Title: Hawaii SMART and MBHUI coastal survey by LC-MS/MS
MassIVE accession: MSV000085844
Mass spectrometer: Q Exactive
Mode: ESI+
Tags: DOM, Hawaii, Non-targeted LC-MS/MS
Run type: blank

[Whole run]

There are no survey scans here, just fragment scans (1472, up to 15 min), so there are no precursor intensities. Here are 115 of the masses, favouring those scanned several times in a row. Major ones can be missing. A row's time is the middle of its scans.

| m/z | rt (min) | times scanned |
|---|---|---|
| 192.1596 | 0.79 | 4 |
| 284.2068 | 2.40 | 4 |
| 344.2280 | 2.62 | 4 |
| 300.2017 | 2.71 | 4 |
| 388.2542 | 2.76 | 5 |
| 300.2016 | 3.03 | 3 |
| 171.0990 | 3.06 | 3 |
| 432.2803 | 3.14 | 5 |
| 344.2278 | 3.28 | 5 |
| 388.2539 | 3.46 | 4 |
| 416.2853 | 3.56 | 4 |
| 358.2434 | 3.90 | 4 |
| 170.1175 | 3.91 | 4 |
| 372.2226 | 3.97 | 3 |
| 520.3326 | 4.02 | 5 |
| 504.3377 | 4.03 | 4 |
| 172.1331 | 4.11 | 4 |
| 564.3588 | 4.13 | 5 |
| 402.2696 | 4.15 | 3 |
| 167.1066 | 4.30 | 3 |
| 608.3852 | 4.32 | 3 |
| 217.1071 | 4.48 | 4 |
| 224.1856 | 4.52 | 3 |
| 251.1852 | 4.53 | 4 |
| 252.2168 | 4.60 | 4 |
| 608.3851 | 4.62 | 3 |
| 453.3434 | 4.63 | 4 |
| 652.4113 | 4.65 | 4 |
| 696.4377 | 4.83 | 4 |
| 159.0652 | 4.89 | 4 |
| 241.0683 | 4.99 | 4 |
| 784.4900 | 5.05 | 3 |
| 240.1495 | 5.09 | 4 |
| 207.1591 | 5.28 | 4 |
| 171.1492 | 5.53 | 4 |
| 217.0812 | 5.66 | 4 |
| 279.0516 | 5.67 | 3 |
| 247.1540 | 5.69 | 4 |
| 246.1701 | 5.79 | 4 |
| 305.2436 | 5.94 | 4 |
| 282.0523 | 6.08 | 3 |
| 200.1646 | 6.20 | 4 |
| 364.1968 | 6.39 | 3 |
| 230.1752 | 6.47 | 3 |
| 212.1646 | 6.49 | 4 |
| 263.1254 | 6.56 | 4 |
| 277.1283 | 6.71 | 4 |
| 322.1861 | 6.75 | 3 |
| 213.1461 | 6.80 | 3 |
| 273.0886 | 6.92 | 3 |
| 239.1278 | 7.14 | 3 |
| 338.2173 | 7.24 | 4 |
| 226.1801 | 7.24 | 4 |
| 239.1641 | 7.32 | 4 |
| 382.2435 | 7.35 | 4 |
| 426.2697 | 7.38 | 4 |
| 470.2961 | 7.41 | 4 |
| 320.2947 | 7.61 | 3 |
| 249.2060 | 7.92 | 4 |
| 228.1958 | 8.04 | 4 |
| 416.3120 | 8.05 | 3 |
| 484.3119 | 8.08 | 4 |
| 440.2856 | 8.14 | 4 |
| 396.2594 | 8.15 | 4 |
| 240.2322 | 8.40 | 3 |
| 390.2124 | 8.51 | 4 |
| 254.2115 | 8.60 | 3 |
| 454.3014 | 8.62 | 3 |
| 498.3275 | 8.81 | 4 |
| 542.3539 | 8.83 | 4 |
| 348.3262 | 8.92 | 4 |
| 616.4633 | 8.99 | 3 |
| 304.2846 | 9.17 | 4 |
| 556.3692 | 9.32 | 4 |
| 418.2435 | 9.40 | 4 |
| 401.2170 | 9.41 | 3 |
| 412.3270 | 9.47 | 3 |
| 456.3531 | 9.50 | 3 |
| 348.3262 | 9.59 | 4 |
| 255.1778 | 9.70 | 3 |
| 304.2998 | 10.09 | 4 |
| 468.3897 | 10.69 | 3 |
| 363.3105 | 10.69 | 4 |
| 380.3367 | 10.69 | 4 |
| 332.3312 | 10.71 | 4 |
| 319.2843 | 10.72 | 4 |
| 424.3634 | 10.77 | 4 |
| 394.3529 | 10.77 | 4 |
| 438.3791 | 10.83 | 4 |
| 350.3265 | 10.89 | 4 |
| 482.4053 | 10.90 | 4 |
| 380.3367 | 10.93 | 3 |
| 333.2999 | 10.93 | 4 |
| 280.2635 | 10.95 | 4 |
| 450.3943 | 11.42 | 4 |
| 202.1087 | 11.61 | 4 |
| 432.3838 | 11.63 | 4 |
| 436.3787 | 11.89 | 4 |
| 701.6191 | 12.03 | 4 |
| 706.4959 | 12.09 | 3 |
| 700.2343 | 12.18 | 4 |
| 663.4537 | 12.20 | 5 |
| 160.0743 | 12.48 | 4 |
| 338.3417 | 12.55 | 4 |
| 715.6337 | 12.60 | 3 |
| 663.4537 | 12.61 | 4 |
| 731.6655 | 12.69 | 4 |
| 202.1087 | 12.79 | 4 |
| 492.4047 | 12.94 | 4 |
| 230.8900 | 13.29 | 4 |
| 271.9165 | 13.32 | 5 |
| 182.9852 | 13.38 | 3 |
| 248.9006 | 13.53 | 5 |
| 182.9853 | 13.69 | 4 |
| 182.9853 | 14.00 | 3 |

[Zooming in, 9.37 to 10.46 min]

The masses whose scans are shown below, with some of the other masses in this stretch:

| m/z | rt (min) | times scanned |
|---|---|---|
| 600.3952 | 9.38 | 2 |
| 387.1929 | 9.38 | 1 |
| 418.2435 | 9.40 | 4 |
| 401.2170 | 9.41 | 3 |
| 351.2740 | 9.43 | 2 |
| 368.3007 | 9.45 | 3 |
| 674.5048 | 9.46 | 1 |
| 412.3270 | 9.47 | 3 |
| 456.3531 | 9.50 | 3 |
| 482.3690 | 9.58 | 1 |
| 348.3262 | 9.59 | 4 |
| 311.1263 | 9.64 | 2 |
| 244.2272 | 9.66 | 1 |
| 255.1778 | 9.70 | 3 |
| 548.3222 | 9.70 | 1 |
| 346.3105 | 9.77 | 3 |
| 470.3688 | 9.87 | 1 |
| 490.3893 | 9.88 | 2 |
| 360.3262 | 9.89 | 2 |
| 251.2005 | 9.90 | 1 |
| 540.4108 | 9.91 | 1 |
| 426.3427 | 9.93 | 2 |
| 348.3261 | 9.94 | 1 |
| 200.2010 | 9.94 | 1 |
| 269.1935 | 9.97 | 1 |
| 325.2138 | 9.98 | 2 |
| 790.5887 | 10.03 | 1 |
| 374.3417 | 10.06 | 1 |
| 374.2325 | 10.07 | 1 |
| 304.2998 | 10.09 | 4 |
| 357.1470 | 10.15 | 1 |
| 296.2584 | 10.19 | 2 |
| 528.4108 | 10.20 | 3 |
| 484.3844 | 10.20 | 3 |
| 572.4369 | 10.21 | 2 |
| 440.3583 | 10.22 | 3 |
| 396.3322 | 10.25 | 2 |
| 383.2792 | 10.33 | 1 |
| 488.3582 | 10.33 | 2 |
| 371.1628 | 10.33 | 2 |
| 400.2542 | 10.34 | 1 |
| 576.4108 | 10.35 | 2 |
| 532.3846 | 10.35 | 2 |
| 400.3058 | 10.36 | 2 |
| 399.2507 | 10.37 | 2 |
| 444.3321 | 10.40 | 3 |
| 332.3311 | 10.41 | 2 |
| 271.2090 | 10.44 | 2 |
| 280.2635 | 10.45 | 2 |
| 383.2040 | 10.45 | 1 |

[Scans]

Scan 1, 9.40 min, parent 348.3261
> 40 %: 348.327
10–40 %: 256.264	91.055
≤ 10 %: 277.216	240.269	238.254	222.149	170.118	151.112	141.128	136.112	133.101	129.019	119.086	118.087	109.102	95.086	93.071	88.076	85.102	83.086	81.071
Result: Composition C23H42NO+; not identified further. Estimated probability 1.00. Class: Benzene and substituted derivatives.
Peak assignments: 348.327 = precursor; 256.264 = C16H34NO+ (loss of C7H8); 240.269 = C16H34N+; 91.055 = C7H7+; 85.102 = C6H13+; 81.071 = C6H9+

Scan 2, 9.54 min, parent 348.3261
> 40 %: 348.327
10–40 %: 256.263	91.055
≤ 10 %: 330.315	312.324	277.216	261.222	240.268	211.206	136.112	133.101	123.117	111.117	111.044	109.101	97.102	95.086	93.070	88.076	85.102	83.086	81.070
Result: Composition C23H42NO+; not identified further. Estimated probability 1.00. Class: Benzene and substituted derivatives.
Peak assignments: 348.327 = precursor; 256.263 = C16H34NO+ (loss of C7H8); 240.268 = C16H34N+; 211.206 = C14H27O+; 136.112 = C9H14N+; 97.102 = C7H13+; 95.086 = C7H11+; 91.055 = C7H7+; 85.102 = C6H13+; 83.086 = C6H11+; 81.070 = C6H9+
Possible structures for C23H42NO [M]+ (probability): CCCCCCCCCCCCCC(O)[N+](C)(C)Cc1ccccc1 (in silico) 5%; benzyl-(1-hydroxytetradecan-2-yl)-dimethylazanium, CCCCCCCCCCCCC(CO)[N+](C)(C)Cc1ccccc1 3%; CCCCCCCCCCC(O)CCC[N+](C)(C)Cc1ccccc1 (in silico) 3%; CCCCCCCCCCCCC(O)C[N+](C)(C)Cc1ccccc1 (in silico) 3%; none of these 86%

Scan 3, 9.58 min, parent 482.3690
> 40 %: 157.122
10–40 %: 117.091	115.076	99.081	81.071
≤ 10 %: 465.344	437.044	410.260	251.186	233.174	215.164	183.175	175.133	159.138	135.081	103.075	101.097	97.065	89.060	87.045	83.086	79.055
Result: C24H52NO8+; most likely C24H48O8 as [M+NH4]+. No structure assigned. Estimated probability 0.98.
Peak assignments: 465.344 = C24H49O8+ (loss of NH3); 175.133 = C9H19O3+; 157.122 = C9H17O2+; 117.091 = C6H13O2+; 115.076 = C6H11O2+; 103.075 = C5H11O2+; 101.097 = C6H13O+; 99.081 = C6H11O+; 97.065 = C6H9O+; 81.071 = C6H9+
Possible structures for C24H48O8 [M+NH4]+ (probability): C=CCOCC(C)OCC(C)OCC(C)OCC(C)OCC(C)OCC(C)OCC(C)O (in silico) 16%; 1,5,9,13,17,21,25,29-octaoxacyclodotriacontane, C1COCCCOCCCOCCCOCCCOCCCOCCCOCCCOC1 5%; CCC(C)(C)C(=O)OCCCOCCCOCCCOCCCOCCCOCCCO 5%; none of these 74%

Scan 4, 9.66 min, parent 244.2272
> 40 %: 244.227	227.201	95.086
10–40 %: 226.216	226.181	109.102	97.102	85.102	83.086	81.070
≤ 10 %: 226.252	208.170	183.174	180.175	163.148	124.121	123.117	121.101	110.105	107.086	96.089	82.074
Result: Composition C14H30NO2+; not identified further. Estimated probability 1.00.
Peak assignments: 244.227 = precursor; 227.201 = C14H27O2+ (loss of NH3); 183.174 = C12H23O+ (loss of C2H7NO); 180.175 = C12H22N+; 163.148 = C12H19+; 123.117 = C9H15+; 109.102 = C8H13+; 107.086 = C8H11+; 97.102 = C7H13+; 95.086 = C7H11+; 85.102 = C6H13+; 83.086 = C6H11+; 81.070 = C6H9+

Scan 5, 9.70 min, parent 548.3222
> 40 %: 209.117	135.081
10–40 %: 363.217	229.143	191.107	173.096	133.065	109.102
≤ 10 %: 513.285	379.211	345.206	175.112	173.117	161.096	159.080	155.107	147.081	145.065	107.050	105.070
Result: C30H46NO8+; most likely C30H42O8 as [M+NH4]+. No structure assigned. Estimated probability 0.99. Class: Benzene and substituted derivatives.
Peak assignments: 229.143 = C12H21O4+; 209.117 = C12H17O3+; 191.107 = C12H15O2+; 173.117 = C9H17O3+; 173.096 = C12H13O+; 161.096 = C11H13O+; 155.107 = C9H15O2+; 135.081 = C9H11O+; 133.065 = C9H9O+; 109.102 = C8H13+; 107.050 = C7H7O+

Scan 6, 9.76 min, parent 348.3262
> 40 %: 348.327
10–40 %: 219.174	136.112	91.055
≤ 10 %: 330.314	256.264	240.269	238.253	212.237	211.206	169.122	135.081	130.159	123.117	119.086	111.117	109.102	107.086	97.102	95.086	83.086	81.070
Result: Composition C23H42NO+; not identified further. Estimated probability 1.00. Class: Benzene and substituted derivatives.
Peak assignments: 348.327 = precursor; 256.264 = C16H34NO+ (loss of C7H8); 240.269 = C16H34N+; 219.174 = C15H23O+; 211.206 = C14H27O+; 136.112 = C9H14N+; 135.081 = C9H11O+; 123.117 = C9H15+; 119.086 = C9H11+; 111.117 = C8H15+; 109.102 = C8H13+; 97.102 = C7H13+; 95.086 = C7H11+; 91.055 = C7H7+; 83.086 = C6H11+; 81.070 = C6H9+

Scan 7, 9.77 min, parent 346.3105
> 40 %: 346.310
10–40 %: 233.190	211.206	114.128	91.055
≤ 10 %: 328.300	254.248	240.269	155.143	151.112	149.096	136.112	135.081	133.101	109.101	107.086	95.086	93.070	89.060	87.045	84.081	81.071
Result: Composition C23H40NO+; not identified further. Estimated probability 0.97.
Peak assignments: 346.310 = precursor; 254.248 = C16H32NO+ (loss of C7H8); 240.269 = C16H34N+; 233.190 = C16H25O+; 211.206 = C14H27O+; 155.143 = C10H19O+; 151.112 = C10H15O+; 149.096 = C10H13O+; 136.112 = C9H14N+; 135.081 = C9H11O+; 133.101 = C10H13+; 114.128 = C7H16N+; 109.101 = C8H13+; 107.086 = C8H11+; 95.086 = C7H11+; 93.070 = C7H9+; 91.055 = C7H7+; 84.081 = C5H10N+; 81.071 = C6H9+
Possible structures for C23H40NO [M]+ (probability): CCCCCCCCCC(=O)CCCC[N+](C)(C)Cc1ccccc1 (in silico) 12%; none of these 88%

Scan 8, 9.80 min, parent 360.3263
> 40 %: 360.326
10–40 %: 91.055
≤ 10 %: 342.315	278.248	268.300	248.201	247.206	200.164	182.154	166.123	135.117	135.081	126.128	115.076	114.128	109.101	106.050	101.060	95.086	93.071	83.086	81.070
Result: Ion formula probably C24H42NO+. Estimated probability 0.81.
Peak assignments: 360.326 = precursor; 268.300 = C18H38N+ (loss of C6H4O); 247.206 = C17H27O+; 182.154 = C11H20NO+; 166.123 = C10H16NO+; 135.117 = C10H15+; 135.081 = C9H11O+; 126.128 = C8H16N+; 114.128 = C7H16N+; 109.101 = C8H13+; 95.086 = C7H11+; 93.071 = C7H9+; 91.055 = C7H7+; 83.086 = C6H11+; 81.070 = C6H9+
Possible structures (probability): CCCCCCCCCCCCCCCCNCCc1ccc(O)c(O)c1 as [M+H-H2O]+ 20%; N-Benzylheptadecanamide, CCCCCCCCCCCCCCCCC(=O)NCc1ccccc1 as [M+H]+ 8%; none of these 72%

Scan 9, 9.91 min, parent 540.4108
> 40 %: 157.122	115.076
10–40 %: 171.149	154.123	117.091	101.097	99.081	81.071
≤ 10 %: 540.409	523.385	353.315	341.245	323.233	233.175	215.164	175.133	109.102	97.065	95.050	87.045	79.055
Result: C27H58NO9+; most likely C27H54O9 as [M+NH4]+. No structure assigned. Estimated probability 0.95. Class: Organooxygen compounds.
Peak assignments: 540.409 = precursor; 233.175 = C12H25O4+; 215.164 = C12H23O3+; 175.133 = C9H19O3+; 157.122 = C9H17O2+; 154.123 = C9H16NO+; 117.091 = C6H13O2+; 115.076 = C6H11O2+; 101.097 = C6H13O+; 99.081 = C6H11O+; 97.065 = C6H9O+; 81.071 = C6H9+
Possible structures for C27H54O9 [M+NH4]+ (probability): C=CCOCC(C)OCC(C)OCC(C)OCC(C)OCC(C)OCC(C)OCC(C)OCC(C)O (in silico) 20%; none of these 80%

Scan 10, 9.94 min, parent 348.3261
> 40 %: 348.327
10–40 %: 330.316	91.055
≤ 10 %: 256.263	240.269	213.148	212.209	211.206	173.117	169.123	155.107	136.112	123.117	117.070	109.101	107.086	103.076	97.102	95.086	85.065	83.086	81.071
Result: Composition C23H42NO+; not identified further. Estimated probability 0.99. Class: Benzene and substituted derivatives.
Peak assignments: 348.327 = precursor; 240.269 = C16H34N+; 136.112 = C9H14N+; 123.117 = C9H15+; 117.070 = C9H9+; 109.101 = C8H13+; 95.086 = C7H11+; 91.055 = C7H7+; 85.065 = C5H9O+; 83.086 = C6H11+; 81.071 = C6H9+

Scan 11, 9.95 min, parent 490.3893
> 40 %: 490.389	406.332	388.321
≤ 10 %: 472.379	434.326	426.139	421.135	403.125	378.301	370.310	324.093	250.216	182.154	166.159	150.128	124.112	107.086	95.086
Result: Composition C30H52NO4+; not identified further. Estimated probability 1.00.
Peak assignments: 490.389 = precursor; 472.379 = C30H50NO3+ (loss of H2O); 406.332 = C25H44NO3+ (loss of C5H8O); 388.321 = C25H42NO2+; 182.154 = C11H20NO+; 166.159 = C11H20N+; 124.112 = C8H14N+

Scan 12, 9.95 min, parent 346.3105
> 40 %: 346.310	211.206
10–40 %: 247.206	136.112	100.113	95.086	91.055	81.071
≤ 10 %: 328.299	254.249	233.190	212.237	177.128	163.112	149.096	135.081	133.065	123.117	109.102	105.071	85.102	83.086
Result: C23H40NO+; most likely C23H40NO as [M]+. No structure assigned. Estimated probability 0.94. Class: Benzene and substituted derivatives.
Peak assignments: 346.310 = precursor; 247.206 = C17H27O+ (loss of C6H13N); 233.190 = C16H25O+; 211.206 = C14H27O+; 163.112 = C11H15O+; 136.112 = C9H14N+; 109.102 = C8H13+; 100.113 = C6H14N+; 95.086 = C7H11+; 91.055 = C7H7+; 83.086 = C6H11+; 81.071 = C6H9+
Possible structures for C23H40NO [M]+ (probability): CCCCCCCCCCC(=O)CCC[N+](C)(C)Cc1ccccc1 (in silico) 17%; none of these 83%

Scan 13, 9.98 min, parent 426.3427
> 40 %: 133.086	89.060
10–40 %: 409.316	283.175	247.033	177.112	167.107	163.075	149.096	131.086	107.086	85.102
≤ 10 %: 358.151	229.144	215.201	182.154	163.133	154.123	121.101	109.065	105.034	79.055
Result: C21H48NO7+; most likely C21H44O7 as [M+NH4]+. No structure assigned. Estimated probability 0.94. Class: Organooxygen compounds.
Peak assignments: 229.144 = C12H21O4+; 215.201 = C13H27O2+; 182.154 = C11H20NO+; 177.112 = C8H17O4+; 167.107 = C10H15O2+; 163.133 = C8H19O3+; 163.075 = C10H11O2+; 154.123 = C9H16NO+; 149.096 = C10H13O+; 133.086 = C6H13O3+; 131.086 = C10H11+; 121.101 = C9H13+; 109.065 = C7H9O+; 107.086 = C8H11+; 105.034 = C7H5O+; 89.060 = C4H9O2+; 85.102 = C6H13+; 79.055 = C6H7+
Possible structures for C21H44O7 [M+NH4]+ (probability): CCCCCCCCCOCCOCCOCCOCCOCCOCCO 18%; none of these 82%

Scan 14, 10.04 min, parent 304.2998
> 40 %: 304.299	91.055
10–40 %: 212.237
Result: Composition C21H38N+; not identified further. Estimated probability 1.00.
Peak assignments: 304.299 = precursor; 91.055 = C7H7+

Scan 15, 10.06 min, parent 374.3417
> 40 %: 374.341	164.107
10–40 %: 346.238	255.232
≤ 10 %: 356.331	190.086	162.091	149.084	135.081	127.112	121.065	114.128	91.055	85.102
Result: C25H44NO+; most likely C25H43NO as [M+H]+. No structure assigned. Estimated probability 0.76.
Peak assignments: 374.341 = precursor; 164.107 = C10H14NO+; 127.112 = C8H15O+; 114.128 = C7H16N+; 85.102 = C6H13+

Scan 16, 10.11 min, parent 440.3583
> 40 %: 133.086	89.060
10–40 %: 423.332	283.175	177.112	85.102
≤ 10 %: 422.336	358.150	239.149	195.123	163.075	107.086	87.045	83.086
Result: C22H50NO7+; most likely C22H46O7 as [M+NH4]+. No structure assigned. Estimated probability 0.98. Class: Organooxygen compounds.
Peak assignments: 423.332 = C22H47O7+ (loss of NH3); 239.149 = C10H23O6+; 177.112 = C8H17O4+; 133.086 = C6H13O3+; 89.060 = C4H9O2+; 85.102 = C6H13+
Possible structures for C22H46O7 [M+NH4]+ (probability): CCCCCCCCCCOCCOCCOCCOCCOCCOCCO 45%; CC(C)CCCCCCCOCCOCCOCCOCCOCCOCCO 6%; none of these 49%

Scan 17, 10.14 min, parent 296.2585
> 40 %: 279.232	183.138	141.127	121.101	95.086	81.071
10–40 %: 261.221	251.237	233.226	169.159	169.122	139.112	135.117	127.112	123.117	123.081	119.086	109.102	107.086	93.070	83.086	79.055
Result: Composition C18H34NO2+; not identified further. Estimated probability 1.00.
Peak assignments: 261.221 = C18H29O+ (loss of H2O + NH3); 251.237 = C17H31O+ (loss of CH3NO); 233.226 = C17H29+ (loss of CH5NO2); 183.138 = C11H19O2+; 169.159 = C11H21O+; 169.122 = C10H17O2+; 141.127 = C9H17O+; 139.112 = C9H15O+; 135.117 = C10H15+; 127.112 = C8H15O+; 123.117 = C9H15+; 123.081 = C8H11O+; 121.101 = C9H13+; 119.086 = C9H11+; 109.102 = C8H13+; 107.086 = C8H11+; 95.086 = C7H11+; 93.070 = C7H9+; 83.086 = C6H11+; 81.071 = C6H9+; 79.055 = C6H7+

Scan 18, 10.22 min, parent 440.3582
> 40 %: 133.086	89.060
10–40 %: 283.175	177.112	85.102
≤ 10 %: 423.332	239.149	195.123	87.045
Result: C22H50NO7+; most likely C22H46O7 as [M+NH4]+. No structure assigned. Estimated probability 0.99. Class: Organooxygen compounds.
Peak assignments: 283.175 = C12H27O7+; 239.149 = C10H23O6+; 177.112 = C8H17O4+; 133.086 = C6H13O3+; 89.060 = C4H9O2+; 85.102 = C6H13+
Possible structures for C22H46O7 [M+NH4]+ (probability): CCCCCCCCCCOCCOCCOCCOCCOCCOCCO 45%; CC(C)CCCCCCCOCCOCCOCCOCCOCCOCCO 6%; none of these 49%

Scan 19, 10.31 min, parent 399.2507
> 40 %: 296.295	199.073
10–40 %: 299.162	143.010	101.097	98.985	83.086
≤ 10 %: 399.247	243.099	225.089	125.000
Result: Tri(butoxyethyl)phosphate, CCCCOCCOP(=O)(OCCOCCCC)OCCOCCCC; C18H39O7P, [M+H]+. No standard was run. Estimated probability 0.91. Class: Organic phosphoric acids and derivatives.
Peak assignments: 299.162 = C12H28O6P+ (piece *OP(=O)(OCCOCCCC)OCCOCCCC); 199.073 = C6H16O5P+; 143.010 = C2H8O5P+; 125.000 = C2H6O4P+; 101.097 = C6H13O+ (piece *CCOCCCC); 98.985 = H4O4P+; 83.086 = C6H11+
Possible structures for C18H39O7P [M+H]+ (probability): Tri(butoxyethyl)phosphate, CCCCOCCOP(=O)(OCCOCCCC)OCCOCCCC 91%; none of these 9%

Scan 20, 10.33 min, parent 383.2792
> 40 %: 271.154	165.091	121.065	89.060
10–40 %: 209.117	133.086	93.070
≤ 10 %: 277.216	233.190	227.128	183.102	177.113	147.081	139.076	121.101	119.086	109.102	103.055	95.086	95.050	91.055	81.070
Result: Likely Triton X-45(n=4), CC(C)(C)CC(C)(C)c1ccc(OCCOCCOCCOCCO)cc1 (C22H38O5, [M+H]+). Estimated probability 0.76. Class: Benzene and substituted derivatives.
Peak assignments: 277.216 = C18H29O2+ (piece *CCOCCOc1ccc(C(C)(C)CC(C)(C)C)cc1); 271.154 = C14H23O5+ (piece *c1ccc(OCCOCCOCCOCCO)cc1); 233.190 = C16H25O+ (piece *CCOc1ccc(C(C)(C)CC(C)(C)C)cc1); 209.117 = C12H17O3+; 165.091 = C10H13O2+; 147.081 = C10H11O+; 121.065 = C8H9O+; 95.050 = C6H7O+; 93.070 = C7H9+; 91.055 = C7H7+
Possible structures for C22H38O5 [M+H]+ (probability): Triton X-45(n=4), CC(C)(C)CC(C)(C)c1ccc(OCCOCCOCCOCCO)cc1 76%; none of these 24%

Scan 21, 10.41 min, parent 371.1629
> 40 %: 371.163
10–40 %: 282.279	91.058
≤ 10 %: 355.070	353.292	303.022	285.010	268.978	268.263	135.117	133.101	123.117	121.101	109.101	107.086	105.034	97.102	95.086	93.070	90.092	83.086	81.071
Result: Small ions: 123.117 C9H15+, 121.101 C9H13+, 109.101 C8H13+, 107.086 C8H11+, 97.102 C7H13+, 95.086 C7H11+, 93.070 C7H9+, 90.092 C4H12NO+, 83.086 C6H11+, 81.071 C6H9+.

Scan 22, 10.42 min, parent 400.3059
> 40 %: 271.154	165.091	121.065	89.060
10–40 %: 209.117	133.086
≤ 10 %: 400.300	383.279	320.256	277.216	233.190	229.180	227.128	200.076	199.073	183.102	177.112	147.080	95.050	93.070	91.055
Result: Elutes with scan 20, and together they fit one molecule, C22H38O5, as [M+H]+ there and [M+NH4]+ here. That would make the ion C22H42NO5+.
Peak assignments: 229.180 = C13H25O3+; 209.117 = C12H17O3+; 183.102 = C10H15O3+; 165.091 = C10H13O2+; 147.080 = C10H11O+; 121.065 = C8H9O+; 93.070 = C7H9+

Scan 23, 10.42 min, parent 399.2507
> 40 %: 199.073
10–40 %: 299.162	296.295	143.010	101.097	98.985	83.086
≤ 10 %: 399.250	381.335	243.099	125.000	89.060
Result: Likely Tri(butoxyethyl)phosphate, CCCCOCCOP(=O)(OCCOCCCC)OCCOCCCC (C18H39O7P, [M+H]+). Estimated probability 0.90. Class: Organic phosphoric acids and derivatives.
Peak assignments: 399.250 = precursor; 299.162 = C12H28O6P+ (piece *OP(=O)(OCCOCCCC)OCCOCCCC); 199.073 = C6H16O5P+; 143.010 = C2H8O5P+; 125.000 = C2H6O4P+; 101.097 = C6H13O+ (piece *CCOCCCC); 98.985 = H4O4P+; 83.086 = C6H11+
Possible structures for C18H39O7P [M+H]+ (probability): Tri(butoxyethyl)phosphate, CCCCOCCOP(=O)(OCCOCCCC)OCCOCCCC 90%; none of these 10%

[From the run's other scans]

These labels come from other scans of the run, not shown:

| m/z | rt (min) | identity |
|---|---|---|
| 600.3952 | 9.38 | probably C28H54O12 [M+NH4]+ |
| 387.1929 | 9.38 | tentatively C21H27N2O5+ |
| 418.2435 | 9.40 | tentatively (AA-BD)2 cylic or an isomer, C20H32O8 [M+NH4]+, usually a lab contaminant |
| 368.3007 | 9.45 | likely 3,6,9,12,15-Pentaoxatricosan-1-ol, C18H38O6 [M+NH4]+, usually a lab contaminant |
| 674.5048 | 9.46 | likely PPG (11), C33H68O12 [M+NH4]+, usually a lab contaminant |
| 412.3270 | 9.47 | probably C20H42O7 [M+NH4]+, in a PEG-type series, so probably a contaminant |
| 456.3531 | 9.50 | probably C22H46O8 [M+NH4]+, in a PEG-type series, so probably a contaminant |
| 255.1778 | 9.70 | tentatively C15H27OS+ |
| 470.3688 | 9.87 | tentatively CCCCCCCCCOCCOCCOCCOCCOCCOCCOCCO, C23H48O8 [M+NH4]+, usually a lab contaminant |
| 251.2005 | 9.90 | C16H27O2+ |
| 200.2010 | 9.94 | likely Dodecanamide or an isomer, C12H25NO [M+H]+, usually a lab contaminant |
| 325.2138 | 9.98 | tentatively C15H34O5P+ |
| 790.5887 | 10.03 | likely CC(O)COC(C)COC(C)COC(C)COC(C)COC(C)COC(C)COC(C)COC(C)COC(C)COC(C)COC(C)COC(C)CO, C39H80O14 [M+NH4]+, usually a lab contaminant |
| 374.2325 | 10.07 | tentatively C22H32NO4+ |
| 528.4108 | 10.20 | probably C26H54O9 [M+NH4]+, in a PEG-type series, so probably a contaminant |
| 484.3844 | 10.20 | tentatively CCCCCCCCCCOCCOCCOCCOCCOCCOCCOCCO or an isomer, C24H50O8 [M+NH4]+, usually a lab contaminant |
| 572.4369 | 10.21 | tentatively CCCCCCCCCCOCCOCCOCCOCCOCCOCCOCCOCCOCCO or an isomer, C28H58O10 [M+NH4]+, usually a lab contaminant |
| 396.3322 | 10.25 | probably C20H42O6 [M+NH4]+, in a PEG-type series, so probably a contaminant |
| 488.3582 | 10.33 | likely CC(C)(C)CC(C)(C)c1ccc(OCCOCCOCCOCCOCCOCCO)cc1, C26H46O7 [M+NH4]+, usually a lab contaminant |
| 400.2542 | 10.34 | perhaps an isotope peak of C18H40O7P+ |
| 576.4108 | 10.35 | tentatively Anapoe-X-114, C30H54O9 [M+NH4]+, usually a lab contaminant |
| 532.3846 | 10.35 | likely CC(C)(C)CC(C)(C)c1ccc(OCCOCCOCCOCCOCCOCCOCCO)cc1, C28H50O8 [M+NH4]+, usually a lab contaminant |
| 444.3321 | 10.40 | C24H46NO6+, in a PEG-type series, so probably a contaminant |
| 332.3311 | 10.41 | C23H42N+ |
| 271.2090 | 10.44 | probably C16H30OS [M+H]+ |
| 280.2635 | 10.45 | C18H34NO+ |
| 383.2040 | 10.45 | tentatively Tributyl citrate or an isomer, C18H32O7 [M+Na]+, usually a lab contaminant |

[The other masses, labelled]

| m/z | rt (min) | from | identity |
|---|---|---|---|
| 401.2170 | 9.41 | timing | probably [M+H]+ of the molecule that gives 418.2435 (tentatively (AA-BD)2 cylic or an isomer), usually a lab contaminant |
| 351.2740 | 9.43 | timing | probably [M+H]+ of the molecule that gives 368.3007 (likely 3,6,9,12,15-Pentaoxatricosan-1-ol), usually a lab contaminant |
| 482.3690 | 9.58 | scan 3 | probably C24H48O8 [M+NH4]+ |
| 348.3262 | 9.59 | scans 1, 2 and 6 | C23H42NO+ |
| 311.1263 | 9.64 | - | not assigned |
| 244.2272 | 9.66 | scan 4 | C14H30NO2+ |
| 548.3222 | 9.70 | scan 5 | probably C30H42O8 [M+NH4]+ |
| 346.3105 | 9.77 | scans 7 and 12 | probably C23H40NO [M]+ |
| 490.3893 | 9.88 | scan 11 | C30H52NO4+ |
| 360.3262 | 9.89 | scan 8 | tentatively C24H42NO+ |
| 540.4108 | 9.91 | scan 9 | probably C27H54O9 [M+NH4]+ |
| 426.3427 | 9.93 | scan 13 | probably C21H44O7 [M+NH4]+ |
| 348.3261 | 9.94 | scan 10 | C23H42NO+ |
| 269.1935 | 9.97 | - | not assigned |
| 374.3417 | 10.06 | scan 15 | probably C25H43NO [M+H]+ |
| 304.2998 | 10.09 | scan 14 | C21H38N+ |
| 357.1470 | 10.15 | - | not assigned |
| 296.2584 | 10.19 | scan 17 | C18H34NO2+ |
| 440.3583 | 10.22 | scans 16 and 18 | probably C22H46O7 [M+NH4]+, in a PEG-type series, so probably a contaminant |
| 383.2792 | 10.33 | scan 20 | likely Triton X-45(n=4), C22H38O5 [M+H]+, usually a lab contaminant |
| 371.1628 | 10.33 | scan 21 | not assigned |
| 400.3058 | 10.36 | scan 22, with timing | probably [M+NH4]+ of the molecule that gives 383.2792 (likely Triton X-45(n=4)), usually a lab contaminant |
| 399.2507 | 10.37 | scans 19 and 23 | Tri(butoxyethyl)phosphate, C18H39O7P [M+H]+, usually a lab contaminant |

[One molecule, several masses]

- At 9.40 min, 2 masses probably come from one molecule, tentatively (AA-BD)2 cylic or an isomer (C20H32O8), usually a lab contaminant: 418.2435 [M+NH4]+ and 401.2170 [M+H]+.
- At 9.45 min, 2 masses probably come from one molecule, likely 3,6,9,12,15-Pentaoxatricosan-1-ol (C18H38O6), usually a lab contaminant: 368.3007 [M+NH4]+ and 351.2740 [M+H]+.
- At 10.33 min, 2 masses probably come from one molecule, likely Triton X-45(n=4) (C22H38O5), usually a lab contaminant: 383.2792 [M+H]+ and 400.3058 [M+NH4]+.